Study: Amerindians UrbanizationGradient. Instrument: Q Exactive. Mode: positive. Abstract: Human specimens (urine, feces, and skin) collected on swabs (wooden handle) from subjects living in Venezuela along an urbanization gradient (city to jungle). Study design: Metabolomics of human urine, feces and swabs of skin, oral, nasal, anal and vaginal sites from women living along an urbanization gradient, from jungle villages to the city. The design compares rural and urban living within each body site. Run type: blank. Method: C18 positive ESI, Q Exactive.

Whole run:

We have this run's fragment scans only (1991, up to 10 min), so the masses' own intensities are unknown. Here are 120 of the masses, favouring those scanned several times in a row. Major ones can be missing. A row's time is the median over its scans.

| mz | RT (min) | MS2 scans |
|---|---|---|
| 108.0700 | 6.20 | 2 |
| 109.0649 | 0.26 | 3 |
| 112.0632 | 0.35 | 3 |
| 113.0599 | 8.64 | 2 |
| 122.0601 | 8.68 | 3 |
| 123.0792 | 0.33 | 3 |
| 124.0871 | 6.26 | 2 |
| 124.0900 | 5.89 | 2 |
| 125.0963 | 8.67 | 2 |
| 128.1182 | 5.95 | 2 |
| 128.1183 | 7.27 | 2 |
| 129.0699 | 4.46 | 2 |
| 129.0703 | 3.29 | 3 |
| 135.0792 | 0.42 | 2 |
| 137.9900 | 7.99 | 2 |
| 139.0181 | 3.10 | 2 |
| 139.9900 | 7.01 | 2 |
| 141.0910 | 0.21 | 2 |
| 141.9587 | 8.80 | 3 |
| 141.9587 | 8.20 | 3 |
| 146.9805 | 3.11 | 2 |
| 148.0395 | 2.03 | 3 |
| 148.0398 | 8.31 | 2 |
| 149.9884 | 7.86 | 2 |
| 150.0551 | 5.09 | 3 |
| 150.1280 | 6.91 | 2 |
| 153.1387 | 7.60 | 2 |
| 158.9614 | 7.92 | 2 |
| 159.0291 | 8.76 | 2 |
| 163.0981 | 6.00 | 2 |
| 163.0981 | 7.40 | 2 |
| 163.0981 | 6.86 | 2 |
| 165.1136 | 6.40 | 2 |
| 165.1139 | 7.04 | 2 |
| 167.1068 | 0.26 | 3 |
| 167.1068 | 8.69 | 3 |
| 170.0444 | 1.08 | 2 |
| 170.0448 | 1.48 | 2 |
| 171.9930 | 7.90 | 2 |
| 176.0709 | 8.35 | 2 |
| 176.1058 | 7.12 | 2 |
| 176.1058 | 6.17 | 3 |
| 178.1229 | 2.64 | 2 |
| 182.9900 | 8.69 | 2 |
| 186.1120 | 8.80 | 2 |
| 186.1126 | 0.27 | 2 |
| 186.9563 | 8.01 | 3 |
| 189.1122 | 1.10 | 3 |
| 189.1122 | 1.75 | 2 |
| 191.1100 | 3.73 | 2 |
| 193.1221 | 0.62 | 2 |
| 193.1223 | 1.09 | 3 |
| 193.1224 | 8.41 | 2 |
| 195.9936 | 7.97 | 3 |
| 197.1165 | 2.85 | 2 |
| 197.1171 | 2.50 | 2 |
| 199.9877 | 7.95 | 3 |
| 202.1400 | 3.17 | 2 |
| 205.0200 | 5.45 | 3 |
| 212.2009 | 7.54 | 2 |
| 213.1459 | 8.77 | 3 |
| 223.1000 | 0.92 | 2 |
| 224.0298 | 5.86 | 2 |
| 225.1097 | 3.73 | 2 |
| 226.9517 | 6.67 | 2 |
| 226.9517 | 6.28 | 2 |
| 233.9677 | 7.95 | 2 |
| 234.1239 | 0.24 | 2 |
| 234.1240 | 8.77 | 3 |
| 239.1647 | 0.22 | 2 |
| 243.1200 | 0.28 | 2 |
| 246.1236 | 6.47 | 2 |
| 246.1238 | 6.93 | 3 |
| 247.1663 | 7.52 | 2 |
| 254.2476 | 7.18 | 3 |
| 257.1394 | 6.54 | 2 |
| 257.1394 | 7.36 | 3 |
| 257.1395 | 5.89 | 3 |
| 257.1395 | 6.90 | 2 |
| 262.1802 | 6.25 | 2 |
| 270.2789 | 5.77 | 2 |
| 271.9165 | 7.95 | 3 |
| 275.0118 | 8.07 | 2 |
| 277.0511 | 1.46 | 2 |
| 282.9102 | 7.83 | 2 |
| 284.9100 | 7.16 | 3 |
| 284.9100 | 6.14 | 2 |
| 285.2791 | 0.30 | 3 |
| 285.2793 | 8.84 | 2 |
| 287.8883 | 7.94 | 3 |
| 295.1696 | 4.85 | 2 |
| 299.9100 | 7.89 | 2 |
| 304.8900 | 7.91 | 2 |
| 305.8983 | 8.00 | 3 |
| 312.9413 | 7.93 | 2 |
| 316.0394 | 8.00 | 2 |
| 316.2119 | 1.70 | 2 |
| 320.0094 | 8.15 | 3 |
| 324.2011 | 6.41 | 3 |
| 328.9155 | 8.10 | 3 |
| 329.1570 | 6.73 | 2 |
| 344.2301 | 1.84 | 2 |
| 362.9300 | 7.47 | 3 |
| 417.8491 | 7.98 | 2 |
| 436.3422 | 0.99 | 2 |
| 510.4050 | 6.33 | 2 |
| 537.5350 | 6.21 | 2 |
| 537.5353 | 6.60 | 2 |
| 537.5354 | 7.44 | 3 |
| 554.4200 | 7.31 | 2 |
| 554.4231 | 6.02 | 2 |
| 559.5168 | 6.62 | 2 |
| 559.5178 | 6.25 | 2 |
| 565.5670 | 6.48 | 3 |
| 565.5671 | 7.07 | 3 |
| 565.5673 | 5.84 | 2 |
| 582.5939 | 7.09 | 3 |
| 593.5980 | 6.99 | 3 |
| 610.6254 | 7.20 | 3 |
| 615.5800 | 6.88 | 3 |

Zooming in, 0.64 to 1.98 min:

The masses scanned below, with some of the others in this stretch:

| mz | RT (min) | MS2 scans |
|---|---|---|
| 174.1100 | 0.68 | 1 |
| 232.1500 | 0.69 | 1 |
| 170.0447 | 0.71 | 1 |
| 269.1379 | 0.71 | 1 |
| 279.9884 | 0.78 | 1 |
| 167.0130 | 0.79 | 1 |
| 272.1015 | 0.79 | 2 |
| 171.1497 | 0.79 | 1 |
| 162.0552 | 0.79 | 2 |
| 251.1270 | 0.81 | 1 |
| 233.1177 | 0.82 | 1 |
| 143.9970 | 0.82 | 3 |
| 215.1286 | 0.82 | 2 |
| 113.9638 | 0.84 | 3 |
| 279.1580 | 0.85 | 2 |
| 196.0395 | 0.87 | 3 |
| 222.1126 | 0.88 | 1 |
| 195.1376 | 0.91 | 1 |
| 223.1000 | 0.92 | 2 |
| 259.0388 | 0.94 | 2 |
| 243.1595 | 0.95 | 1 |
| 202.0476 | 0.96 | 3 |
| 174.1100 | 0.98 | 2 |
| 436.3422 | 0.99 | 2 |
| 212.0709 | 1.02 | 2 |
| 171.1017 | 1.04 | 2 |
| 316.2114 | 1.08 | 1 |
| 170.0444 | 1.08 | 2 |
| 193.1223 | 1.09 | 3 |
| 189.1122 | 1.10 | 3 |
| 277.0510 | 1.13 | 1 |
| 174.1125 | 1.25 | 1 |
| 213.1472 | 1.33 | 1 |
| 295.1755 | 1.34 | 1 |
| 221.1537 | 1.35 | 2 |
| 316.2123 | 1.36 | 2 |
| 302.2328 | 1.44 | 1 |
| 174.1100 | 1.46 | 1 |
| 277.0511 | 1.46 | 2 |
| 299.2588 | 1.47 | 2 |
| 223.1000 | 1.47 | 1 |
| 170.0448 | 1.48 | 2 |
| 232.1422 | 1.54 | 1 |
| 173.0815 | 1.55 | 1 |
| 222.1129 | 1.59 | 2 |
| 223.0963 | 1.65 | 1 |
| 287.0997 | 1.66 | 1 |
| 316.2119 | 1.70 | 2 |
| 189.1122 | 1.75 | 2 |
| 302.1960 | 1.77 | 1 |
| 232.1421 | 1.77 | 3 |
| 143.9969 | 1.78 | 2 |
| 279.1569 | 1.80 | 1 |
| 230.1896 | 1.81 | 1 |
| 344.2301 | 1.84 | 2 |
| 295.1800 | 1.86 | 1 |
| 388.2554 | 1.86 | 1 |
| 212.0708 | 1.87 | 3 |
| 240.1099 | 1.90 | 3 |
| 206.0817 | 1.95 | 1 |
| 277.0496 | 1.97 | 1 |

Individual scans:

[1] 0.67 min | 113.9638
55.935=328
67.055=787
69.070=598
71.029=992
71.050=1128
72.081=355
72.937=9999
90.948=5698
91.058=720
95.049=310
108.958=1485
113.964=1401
Reads as iron adduct ion (FeC2H4NO+).

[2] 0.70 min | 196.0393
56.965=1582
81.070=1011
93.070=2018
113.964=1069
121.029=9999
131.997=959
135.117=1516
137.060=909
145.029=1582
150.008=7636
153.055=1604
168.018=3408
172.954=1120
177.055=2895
Reads as calcium adduct ion (CaC6H10N3O2+).

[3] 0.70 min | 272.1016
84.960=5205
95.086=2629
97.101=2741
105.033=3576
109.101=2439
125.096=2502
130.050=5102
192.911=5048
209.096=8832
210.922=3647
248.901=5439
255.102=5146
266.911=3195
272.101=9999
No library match. No formula scored well. Low-mass fragments fit 130.050 C5H8NO3+, 125.096 C8H13O+, 109.101 C8H13+, 97.101 C7H13+, 95.086 C7H11+.

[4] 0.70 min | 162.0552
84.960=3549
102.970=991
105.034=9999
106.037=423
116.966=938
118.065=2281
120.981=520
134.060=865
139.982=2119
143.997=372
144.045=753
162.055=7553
Tentative composition C9H8NO2+.
Fragment ions: 162.055 precursor; 144.045 C9H6NO+ (loss of H2O); 134.060 C8H8NO+ (loss of CO); 118.065 C8H8N+ (loss of CO2); 105.034 C7H5O+ (loss of C2H3NO)

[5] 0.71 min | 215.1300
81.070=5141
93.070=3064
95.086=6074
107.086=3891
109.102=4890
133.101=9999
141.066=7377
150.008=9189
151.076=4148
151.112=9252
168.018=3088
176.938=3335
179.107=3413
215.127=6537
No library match. No formula scored well. Low-mass fragments fit 151.112 C10H15O+, 109.102 C8H13+, 107.086 C8H11+, 95.086 C7H11+, 93.070 C7H9+, 81.070 C6H9+.

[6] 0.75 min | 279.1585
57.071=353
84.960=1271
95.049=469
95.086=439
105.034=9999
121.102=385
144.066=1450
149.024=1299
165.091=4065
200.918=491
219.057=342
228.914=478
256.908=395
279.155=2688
Ion C16H23O4+, likely [M+H]+ of C16H22O4; structure open. A better scan would help confirm this.
Ranked candidates for C16H22O4 [M+H]+: Dibutyl phthalate, CCCCOC(=O)c1ccccc1C(=O)OCCCC (21%); not listed (79%)
Fragment ions: 165.091 C10H13O2+; 149.024 C8H5O3+; 105.034 C7H5O+; 95.086 C7H11+; 95.049 C6H7O+

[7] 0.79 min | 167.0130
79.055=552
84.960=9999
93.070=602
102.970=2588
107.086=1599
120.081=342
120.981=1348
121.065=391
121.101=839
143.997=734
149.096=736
Likely inorganic or metal-containing ion.

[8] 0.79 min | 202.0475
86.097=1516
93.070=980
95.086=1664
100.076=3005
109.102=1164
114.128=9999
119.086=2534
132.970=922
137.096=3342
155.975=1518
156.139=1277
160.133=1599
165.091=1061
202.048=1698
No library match. No formula scored well. Low-mass fragments fit 93.070 C7H9+.

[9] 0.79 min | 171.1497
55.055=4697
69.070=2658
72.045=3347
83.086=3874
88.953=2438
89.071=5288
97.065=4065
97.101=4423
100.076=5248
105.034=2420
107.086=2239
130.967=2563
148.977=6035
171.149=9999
Ion C9H19N2O+, likely [M+H]+ of C9H18N2O; structure open. A better scan would help confirm this.
Ranked candidates for C9H18N2O [M+H]+: 3-Cyclohexyl-1,1-dimethylurea, CN(C)C(=O)NC1CCCCC1 (19%); not listed (81%)
Fragment ions: 171.149 precursor; 107.086 C8H11+; 100.076 C5H10NO+ (loss of C4H9N); 97.101 C7H13+ (loss of C2H6N2O); 97.065 C6H9O+ (loss of C3H10N2); 89.071 C3H9N2O+ (loss of C6H10); 83.086 C6H11+ (loss of C3H8N2O); 72.045 C3H6NO+ (loss of C6H13N); 69.070 C5H9+; 55.055 C4H7+

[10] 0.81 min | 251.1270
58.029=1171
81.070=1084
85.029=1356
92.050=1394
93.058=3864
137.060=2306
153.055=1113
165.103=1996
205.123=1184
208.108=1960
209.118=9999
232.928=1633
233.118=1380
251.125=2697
Tentative composition C14H19O4+. This ion alone may not settle the call.
Fragment ions: 233.118 C14H17O3+ (loss of H2O); 209.118 C12H17O3+ (loss of C2H2O); 205.123 C13H17O2+ (loss of CH2O2); 153.055 C8H9O3+ (loss of C6H10O); 137.060 C8H9O2+; 85.029 C4H5O2+; 81.070 C6H9+

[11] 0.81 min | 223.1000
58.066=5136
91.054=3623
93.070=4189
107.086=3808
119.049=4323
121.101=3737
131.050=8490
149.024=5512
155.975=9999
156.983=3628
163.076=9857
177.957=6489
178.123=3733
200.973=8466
The ion is C9H19O4S+. A better scan would help confirm this. Some main peaks are unassigned, so the spectrum may be mixed.

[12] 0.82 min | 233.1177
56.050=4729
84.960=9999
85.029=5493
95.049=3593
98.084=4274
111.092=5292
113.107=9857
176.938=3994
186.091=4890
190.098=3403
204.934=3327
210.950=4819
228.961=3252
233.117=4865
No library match. No formula scored well. Low-mass fragments fit 113.107 C6H13N2+, 111.092 C6H11N2+, 95.049 C6H7O+, 85.029 C4H5O2+, 56.050 C3H6N+.

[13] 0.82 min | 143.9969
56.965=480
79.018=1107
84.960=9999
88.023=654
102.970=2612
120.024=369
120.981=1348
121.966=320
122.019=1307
Likely inorganic or metal-containing ion.

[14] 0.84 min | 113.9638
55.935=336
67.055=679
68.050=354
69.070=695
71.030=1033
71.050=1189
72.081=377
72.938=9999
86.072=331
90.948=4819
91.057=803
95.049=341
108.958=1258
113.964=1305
Reads as iron adduct ion (FeC2H4NO+).

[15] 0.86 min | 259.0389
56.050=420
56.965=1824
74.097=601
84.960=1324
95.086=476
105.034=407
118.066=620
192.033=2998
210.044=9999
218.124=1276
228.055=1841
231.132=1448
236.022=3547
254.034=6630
Likely metal adduct ion.

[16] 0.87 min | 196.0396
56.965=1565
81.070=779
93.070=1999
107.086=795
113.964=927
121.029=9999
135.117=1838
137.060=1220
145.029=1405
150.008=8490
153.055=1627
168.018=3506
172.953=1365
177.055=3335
Reads as calcium adduct ion (CaC6H10N3O2+).

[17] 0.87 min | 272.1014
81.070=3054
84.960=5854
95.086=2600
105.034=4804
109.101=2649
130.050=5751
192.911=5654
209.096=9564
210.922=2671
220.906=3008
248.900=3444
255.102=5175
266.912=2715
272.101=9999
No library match. No formula scored well. Low-mass fragments fit 130.050 C5H8NO3+, 109.101 C8H13+, 95.086 C7H11+, 81.070 C6H9+.

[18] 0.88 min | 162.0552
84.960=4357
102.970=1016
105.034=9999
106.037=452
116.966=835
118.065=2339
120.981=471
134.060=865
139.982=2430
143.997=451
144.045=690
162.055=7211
Tentative composition C9H8NO2+.
Fragment ions: 162.055 precursor; 144.045 C9H6NO+ (loss of H2O); 134.060 C8H8NO+ (loss of CO); 118.065 C8H8N+ (loss of CO2); 105.034 C7H5O+ (loss of C2H3NO)

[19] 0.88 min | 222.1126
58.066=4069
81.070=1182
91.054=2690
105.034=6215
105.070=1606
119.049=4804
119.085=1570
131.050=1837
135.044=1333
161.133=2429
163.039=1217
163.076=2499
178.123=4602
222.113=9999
Ion C12H16NO3+, likely [M]+ of C12H16NO3; structure open.
Ranked candidates for C12H16NO3 [M]+: C[N+](C)(C)C(C(=O)O)C(=O)c1ccccc1 (in silico) (17%); not listed (83%)
Fragment ions: 222.113 precursor; 178.123 C11H16NO+ (loss of CO2); 163.076 C10H11O2+ (loss of C2H5NO); 163.039 C9H7O3+ (loss of C3H9N); 135.044 C8H7O2+ (loss of C4H9NO); 131.050 C9H7O+ (loss of C3H9NO2); 119.085 C9H11+; 119.049 C8H7O+; 105.070 C8H9+; 105.034 C7H5O+; 91.054 C7H7+; 81.070 C6H9+; 58.066 C3H8N+

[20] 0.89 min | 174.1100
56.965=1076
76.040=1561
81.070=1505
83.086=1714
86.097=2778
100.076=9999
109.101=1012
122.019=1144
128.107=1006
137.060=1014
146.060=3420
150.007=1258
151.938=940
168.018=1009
Tentative composition C6H17NNaO3+. This ion alone may not settle the call.
Fragment ions: 100.076 C5H10NO+; 86.097 C5H12N+; 83.086 C6H11+; 81.070 C6H9+; 76.040 C2H6NO2+

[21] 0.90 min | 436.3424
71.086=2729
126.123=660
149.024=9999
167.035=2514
Ion C26H46NO4+, likely [M+NH4]+ of C26H42O4; structure open. Likely class: Benzene and substituted derivatives.
Ranked candidates for C26H42O4 [M+NH4]+: Dinonyl phthalate, CCCCCCCCCOC(=O)c1ccccc1C(=O)OCCCCCCCCC (11%); Octyl decyl phthalate, CCCCCCCCCCOC(=O)c1ccccc1C(=O)OCCCCCCCC (5%); 1-O-heptyl 2-O-undecyl benzene-1,2-dicarboxylate, CCCCCCCCCCCOC(=O)c1ccccc1C(=O)OCCCCCCC (4%); bis(2-ethylheptyl) benzene-1,2-dicarboxylate, CCCCCC(CC)COC(=O)c1ccccc1C(=O)OCC(CC)CCCCC (3%); not listed (77%)
Fragment ions: 167.035 C8H7O4+; 149.024 C8H5O3+; 71.086 C5H11+

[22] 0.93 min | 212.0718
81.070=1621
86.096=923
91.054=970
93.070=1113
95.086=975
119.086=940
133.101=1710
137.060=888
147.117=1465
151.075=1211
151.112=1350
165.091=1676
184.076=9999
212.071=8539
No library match. No formula scored well. Neutral losses: CO to 184.076. Low-mass fragments fit 133.101 C10H13+, 91.054 C7H7+.

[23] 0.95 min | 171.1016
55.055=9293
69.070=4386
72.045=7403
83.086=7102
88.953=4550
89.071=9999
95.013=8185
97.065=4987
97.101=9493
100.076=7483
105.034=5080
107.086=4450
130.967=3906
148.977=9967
The ion is C9H15O3+. A better scan would help confirm this.
Fragment ions: 107.086 C8H11+ (loss of CH2O2 + H2O); 105.034 C7H5O+; 97.101 C7H13+ (loss of C2H2O3); 97.065 C6H9O+ (loss of C3H6O2); 83.086 C6H11+ (loss of C3H4O3); 69.070 C5H9+; 55.055 C4H7+

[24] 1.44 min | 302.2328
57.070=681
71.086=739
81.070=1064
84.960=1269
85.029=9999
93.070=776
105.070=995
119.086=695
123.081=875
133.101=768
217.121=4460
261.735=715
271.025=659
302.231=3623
Tentative composition C16H32NO4+.
Fragment ions: 302.231 precursor; 133.101 C10H13+; 123.081 C8H11O+; 119.086 C9H11+; 105.070 C8H9+; 93.070 C7H9+; 85.029 C4H5O2+; 81.070 C6H9+; 71.086 C5H11+; 57.070 C4H9+

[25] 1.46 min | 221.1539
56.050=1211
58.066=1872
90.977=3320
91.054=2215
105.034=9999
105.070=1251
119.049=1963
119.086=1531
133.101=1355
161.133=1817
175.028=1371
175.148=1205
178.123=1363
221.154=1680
Ion C14H21O2+, likely [M+H]+ of C14H20O2; structure open.
Fragment ions: 221.154 precursor; 175.148 C13H19+ (loss of CH2O2); 161.133 C12H17+ (loss of C2H4O2); 133.101 C10H13+ (loss of C4H8O2); 119.086 C9H11+; 119.049 C8H7O+; 105.070 C8H9+; 105.034 C7H5O+; 91.054 C7H7+

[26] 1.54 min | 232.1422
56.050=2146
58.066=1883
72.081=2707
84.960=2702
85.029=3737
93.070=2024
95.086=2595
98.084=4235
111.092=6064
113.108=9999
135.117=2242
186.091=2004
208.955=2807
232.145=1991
[M+H]+ of C13H17N3O; a weak lead is Aminopyrine, Cc1c(N(C)C)c(=O)n(-c2ccccc2)n1C or something close to it.
Ranked candidates for C13H17N3O [M+H]+: Aminopyrine, Cc1c(N(C)C)c(=O)n(-c2ccccc2)n1C (45%); not listed (55%)
Fragment ions: 232.145 precursor; 186.091 C12H12NO+ (loss of CH6N2); 135.117 C10H15+ (loss of C3H3N3O); 113.108 C6H13N2+; 111.092 C6H11N2+; 95.086 C7H11+; 93.070 C7H9+; 72.081 C4H10N+; 58.066 C3H8N+; 56.050 C3H6N+

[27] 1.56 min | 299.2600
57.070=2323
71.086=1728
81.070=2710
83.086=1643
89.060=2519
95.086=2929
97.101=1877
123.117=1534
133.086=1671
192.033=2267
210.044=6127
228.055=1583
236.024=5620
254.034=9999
Ion C18H35O3+, likely [M+H]+ of C18H34O3; structure open. Some main peaks are unassigned, so the spectrum may be mixed.

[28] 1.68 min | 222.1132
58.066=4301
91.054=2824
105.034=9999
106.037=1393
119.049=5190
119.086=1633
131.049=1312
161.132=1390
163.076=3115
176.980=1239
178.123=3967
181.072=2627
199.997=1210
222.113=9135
Ion C12H16NO3+, likely [M]+ of C12H16NO3; structure open.
Ranked candidates for C12H16NO3 [M]+: C[N+](C)(C)C(C(=O)O)C(=O)c1ccccc1 (in silico) (17%); not listed (83%)
Fragment ions: 222.113 precursor; 178.123 C11H16NO+ (loss of CO2); 163.076 C10H11O2+ (loss of C2H5NO); 131.049 C9H7O+ (loss of C3H9NO2); 119.086 C9H11+; 119.049 C8H7O+; 105.034 C7H5O+; 91.054 C7H7+; 58.066 C3H8N+

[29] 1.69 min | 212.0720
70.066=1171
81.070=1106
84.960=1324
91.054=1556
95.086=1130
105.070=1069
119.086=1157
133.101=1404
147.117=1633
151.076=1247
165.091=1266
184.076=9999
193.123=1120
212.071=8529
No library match. No formula scored well. Low-mass fragments fit 133.101 C10H13+, 91.054 C7H7+, 70.066 C4H8N+.

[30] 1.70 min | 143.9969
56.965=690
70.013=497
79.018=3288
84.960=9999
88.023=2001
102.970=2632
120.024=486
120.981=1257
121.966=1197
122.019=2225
Likely inorganic or metal-containing ion. A better scan would help confirm this.

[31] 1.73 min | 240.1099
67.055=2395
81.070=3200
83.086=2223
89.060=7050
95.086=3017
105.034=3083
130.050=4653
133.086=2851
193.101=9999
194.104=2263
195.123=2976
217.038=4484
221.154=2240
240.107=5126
Tentative composition C16H15O2+. What was isolated is the M+1 isotope of that ion.

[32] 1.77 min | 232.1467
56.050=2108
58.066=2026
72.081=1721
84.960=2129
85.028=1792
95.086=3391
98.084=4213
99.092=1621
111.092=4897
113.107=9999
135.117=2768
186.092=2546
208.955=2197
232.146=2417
[M+H]+ of C13H17N3O; a weak lead is Aminopyrine, Cc1c(N(C)C)c(=O)n(-c2ccccc2)n1C or something close to it.
Fragment ions: 232.146 precursor; 186.092 C12H12NO+ (loss of CH6N2); 135.117 C10H15+ (loss of C3H3N3O); 113.107 C6H13N2+; 111.092 C6H11N2+; 99.092 C5H11N2+; 95.086 C7H11+; 72.081 C4H10N+; 58.066 C3H8N+; 56.050 C3H6N+

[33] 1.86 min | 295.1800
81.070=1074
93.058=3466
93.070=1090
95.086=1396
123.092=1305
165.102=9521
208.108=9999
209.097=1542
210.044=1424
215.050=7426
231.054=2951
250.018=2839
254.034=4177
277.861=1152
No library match. No formula scored well. Low-mass fragments fit 165.102 C9H13N2O+, 123.092 C7H11N2+, 95.086 C7H11+, 93.070 C7H9+, 81.070 C6H9+.

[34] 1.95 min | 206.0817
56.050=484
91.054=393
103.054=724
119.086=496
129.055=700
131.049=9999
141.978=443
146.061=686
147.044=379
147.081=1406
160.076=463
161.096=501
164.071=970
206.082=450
The ion is C11H12NO3+.
Fragment ions: 206.082 precursor; 164.071 C9H10NO2+ (loss of C2H2O); 160.076 C10H10NO+ (loss of CH2O2); 147.081 C10H11O+ (loss of CHNO2); 146.061 C9H8NO+ (loss of C2H4O2); 131.049 C9H7O+ (loss of C2H5NO2); 129.055 C6H9O3+ (loss of C5H3N); 119.086 C9H11+ (loss of C2HNO3); 103.054 C8H7+; 56.050 C3H6N+

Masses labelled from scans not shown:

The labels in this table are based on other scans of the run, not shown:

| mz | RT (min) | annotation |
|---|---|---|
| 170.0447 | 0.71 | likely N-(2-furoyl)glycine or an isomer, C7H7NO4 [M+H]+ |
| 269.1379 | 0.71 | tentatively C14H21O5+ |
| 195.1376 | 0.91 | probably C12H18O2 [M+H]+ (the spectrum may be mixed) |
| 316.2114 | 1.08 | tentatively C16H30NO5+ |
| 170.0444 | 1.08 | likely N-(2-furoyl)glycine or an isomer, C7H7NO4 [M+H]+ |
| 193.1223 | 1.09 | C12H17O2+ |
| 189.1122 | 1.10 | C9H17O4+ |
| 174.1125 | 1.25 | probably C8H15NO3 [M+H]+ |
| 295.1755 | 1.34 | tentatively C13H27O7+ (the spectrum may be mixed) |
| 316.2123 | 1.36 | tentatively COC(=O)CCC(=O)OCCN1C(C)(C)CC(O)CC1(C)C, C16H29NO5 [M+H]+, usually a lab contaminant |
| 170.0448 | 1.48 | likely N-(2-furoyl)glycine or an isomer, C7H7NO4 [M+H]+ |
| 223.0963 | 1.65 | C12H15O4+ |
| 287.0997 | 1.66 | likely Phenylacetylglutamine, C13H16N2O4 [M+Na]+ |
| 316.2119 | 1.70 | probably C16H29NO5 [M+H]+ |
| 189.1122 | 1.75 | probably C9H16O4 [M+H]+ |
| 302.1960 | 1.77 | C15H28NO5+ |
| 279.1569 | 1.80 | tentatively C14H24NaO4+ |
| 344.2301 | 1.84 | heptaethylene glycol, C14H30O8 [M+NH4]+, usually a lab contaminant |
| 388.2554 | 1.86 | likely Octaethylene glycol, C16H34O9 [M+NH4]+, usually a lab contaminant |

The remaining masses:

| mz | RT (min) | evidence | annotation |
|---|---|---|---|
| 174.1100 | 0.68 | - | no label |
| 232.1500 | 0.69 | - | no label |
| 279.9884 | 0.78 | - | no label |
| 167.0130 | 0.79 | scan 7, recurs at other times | probably an inorganic or metal-containing ion (perhaps background, or a peak's tail) |
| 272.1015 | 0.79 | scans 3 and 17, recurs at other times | no label (perhaps background, or a peak's tail) |
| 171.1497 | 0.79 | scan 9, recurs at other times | probably C9H18N2O [M+H]+ (perhaps background, or a peak's tail) |
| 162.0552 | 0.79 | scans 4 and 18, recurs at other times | tentatively C9H8NO2+ (perhaps background, or a peak's tail) |
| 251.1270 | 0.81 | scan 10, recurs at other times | tentatively C14H19O4+ (perhaps background, or a peak's tail) |
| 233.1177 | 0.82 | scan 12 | no label |
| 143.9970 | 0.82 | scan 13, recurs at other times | probably an inorganic or metal-containing ion (perhaps background, or a peak's tail) |
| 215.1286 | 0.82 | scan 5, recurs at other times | no label (perhaps background, or a peak's tail) |
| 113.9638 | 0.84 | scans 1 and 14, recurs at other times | probably an iron adduct ion (perhaps background, or a peak's tail) |
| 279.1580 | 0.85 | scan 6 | probably C16H22O4 [M+H]+ |
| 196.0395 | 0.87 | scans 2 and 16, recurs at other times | probably a calcium adduct ion (perhaps background, or a peak's tail) |
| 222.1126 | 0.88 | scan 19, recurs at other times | probably C12H16NO3 [M]+ (perhaps background, or a peak's tail) |
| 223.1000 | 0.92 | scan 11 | probably C9H19O4S+ (the spectrum may be mixed) |
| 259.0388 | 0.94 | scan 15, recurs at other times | probably a metal adduct ion (perhaps background, or a peak's tail) |
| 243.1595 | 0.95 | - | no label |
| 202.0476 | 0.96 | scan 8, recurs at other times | no label (perhaps background, or a peak's tail) |
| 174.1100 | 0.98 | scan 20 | tentatively C6H17NNaO3+ |
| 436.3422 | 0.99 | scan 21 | probably C26H42O4 [M+NH4]+ |
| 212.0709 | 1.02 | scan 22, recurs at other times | no label (perhaps background, or a peak's tail) |
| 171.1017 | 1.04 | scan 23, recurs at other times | probably C9H15O3+ (perhaps background, or a peak's tail) |
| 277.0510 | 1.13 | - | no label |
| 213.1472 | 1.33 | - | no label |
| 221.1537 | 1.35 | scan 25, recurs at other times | probably C14H20O2 [M+H]+ (perhaps background, or a peak's tail) |
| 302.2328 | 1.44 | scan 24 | tentatively C16H32NO4+ |
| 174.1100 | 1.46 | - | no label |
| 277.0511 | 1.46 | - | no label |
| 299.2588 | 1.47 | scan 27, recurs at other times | probably C18H34O3 [M+H]+ (the spectrum may be mixed) (perhaps background, or a peak's tail) |
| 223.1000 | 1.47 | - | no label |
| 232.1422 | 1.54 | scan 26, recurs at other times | tentatively Aminopyrine or an isomer, C13H17N3O [M+H]+ (perhaps background, or a peak's tail) |
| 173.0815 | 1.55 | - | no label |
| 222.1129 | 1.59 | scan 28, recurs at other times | probably C12H16NO3 [M]+ (perhaps background, or a peak's tail) |
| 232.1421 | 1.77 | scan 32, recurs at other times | tentatively Aminopyrine or an isomer, C13H17N3O [M+H]+ (perhaps background, or a peak's tail) |
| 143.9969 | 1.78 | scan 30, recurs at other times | probably an inorganic or metal-containing ion (perhaps background, or a peak's tail) |
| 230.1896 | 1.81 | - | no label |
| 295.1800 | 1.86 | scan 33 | no label |
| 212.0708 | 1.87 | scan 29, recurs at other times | no label (perhaps background, or a peak's tail) |
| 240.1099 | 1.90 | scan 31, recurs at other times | perhaps an isotope peak of C16H15O2+ (perhaps background, or a peak's tail) |
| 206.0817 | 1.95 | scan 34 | C11H12NO3+ |
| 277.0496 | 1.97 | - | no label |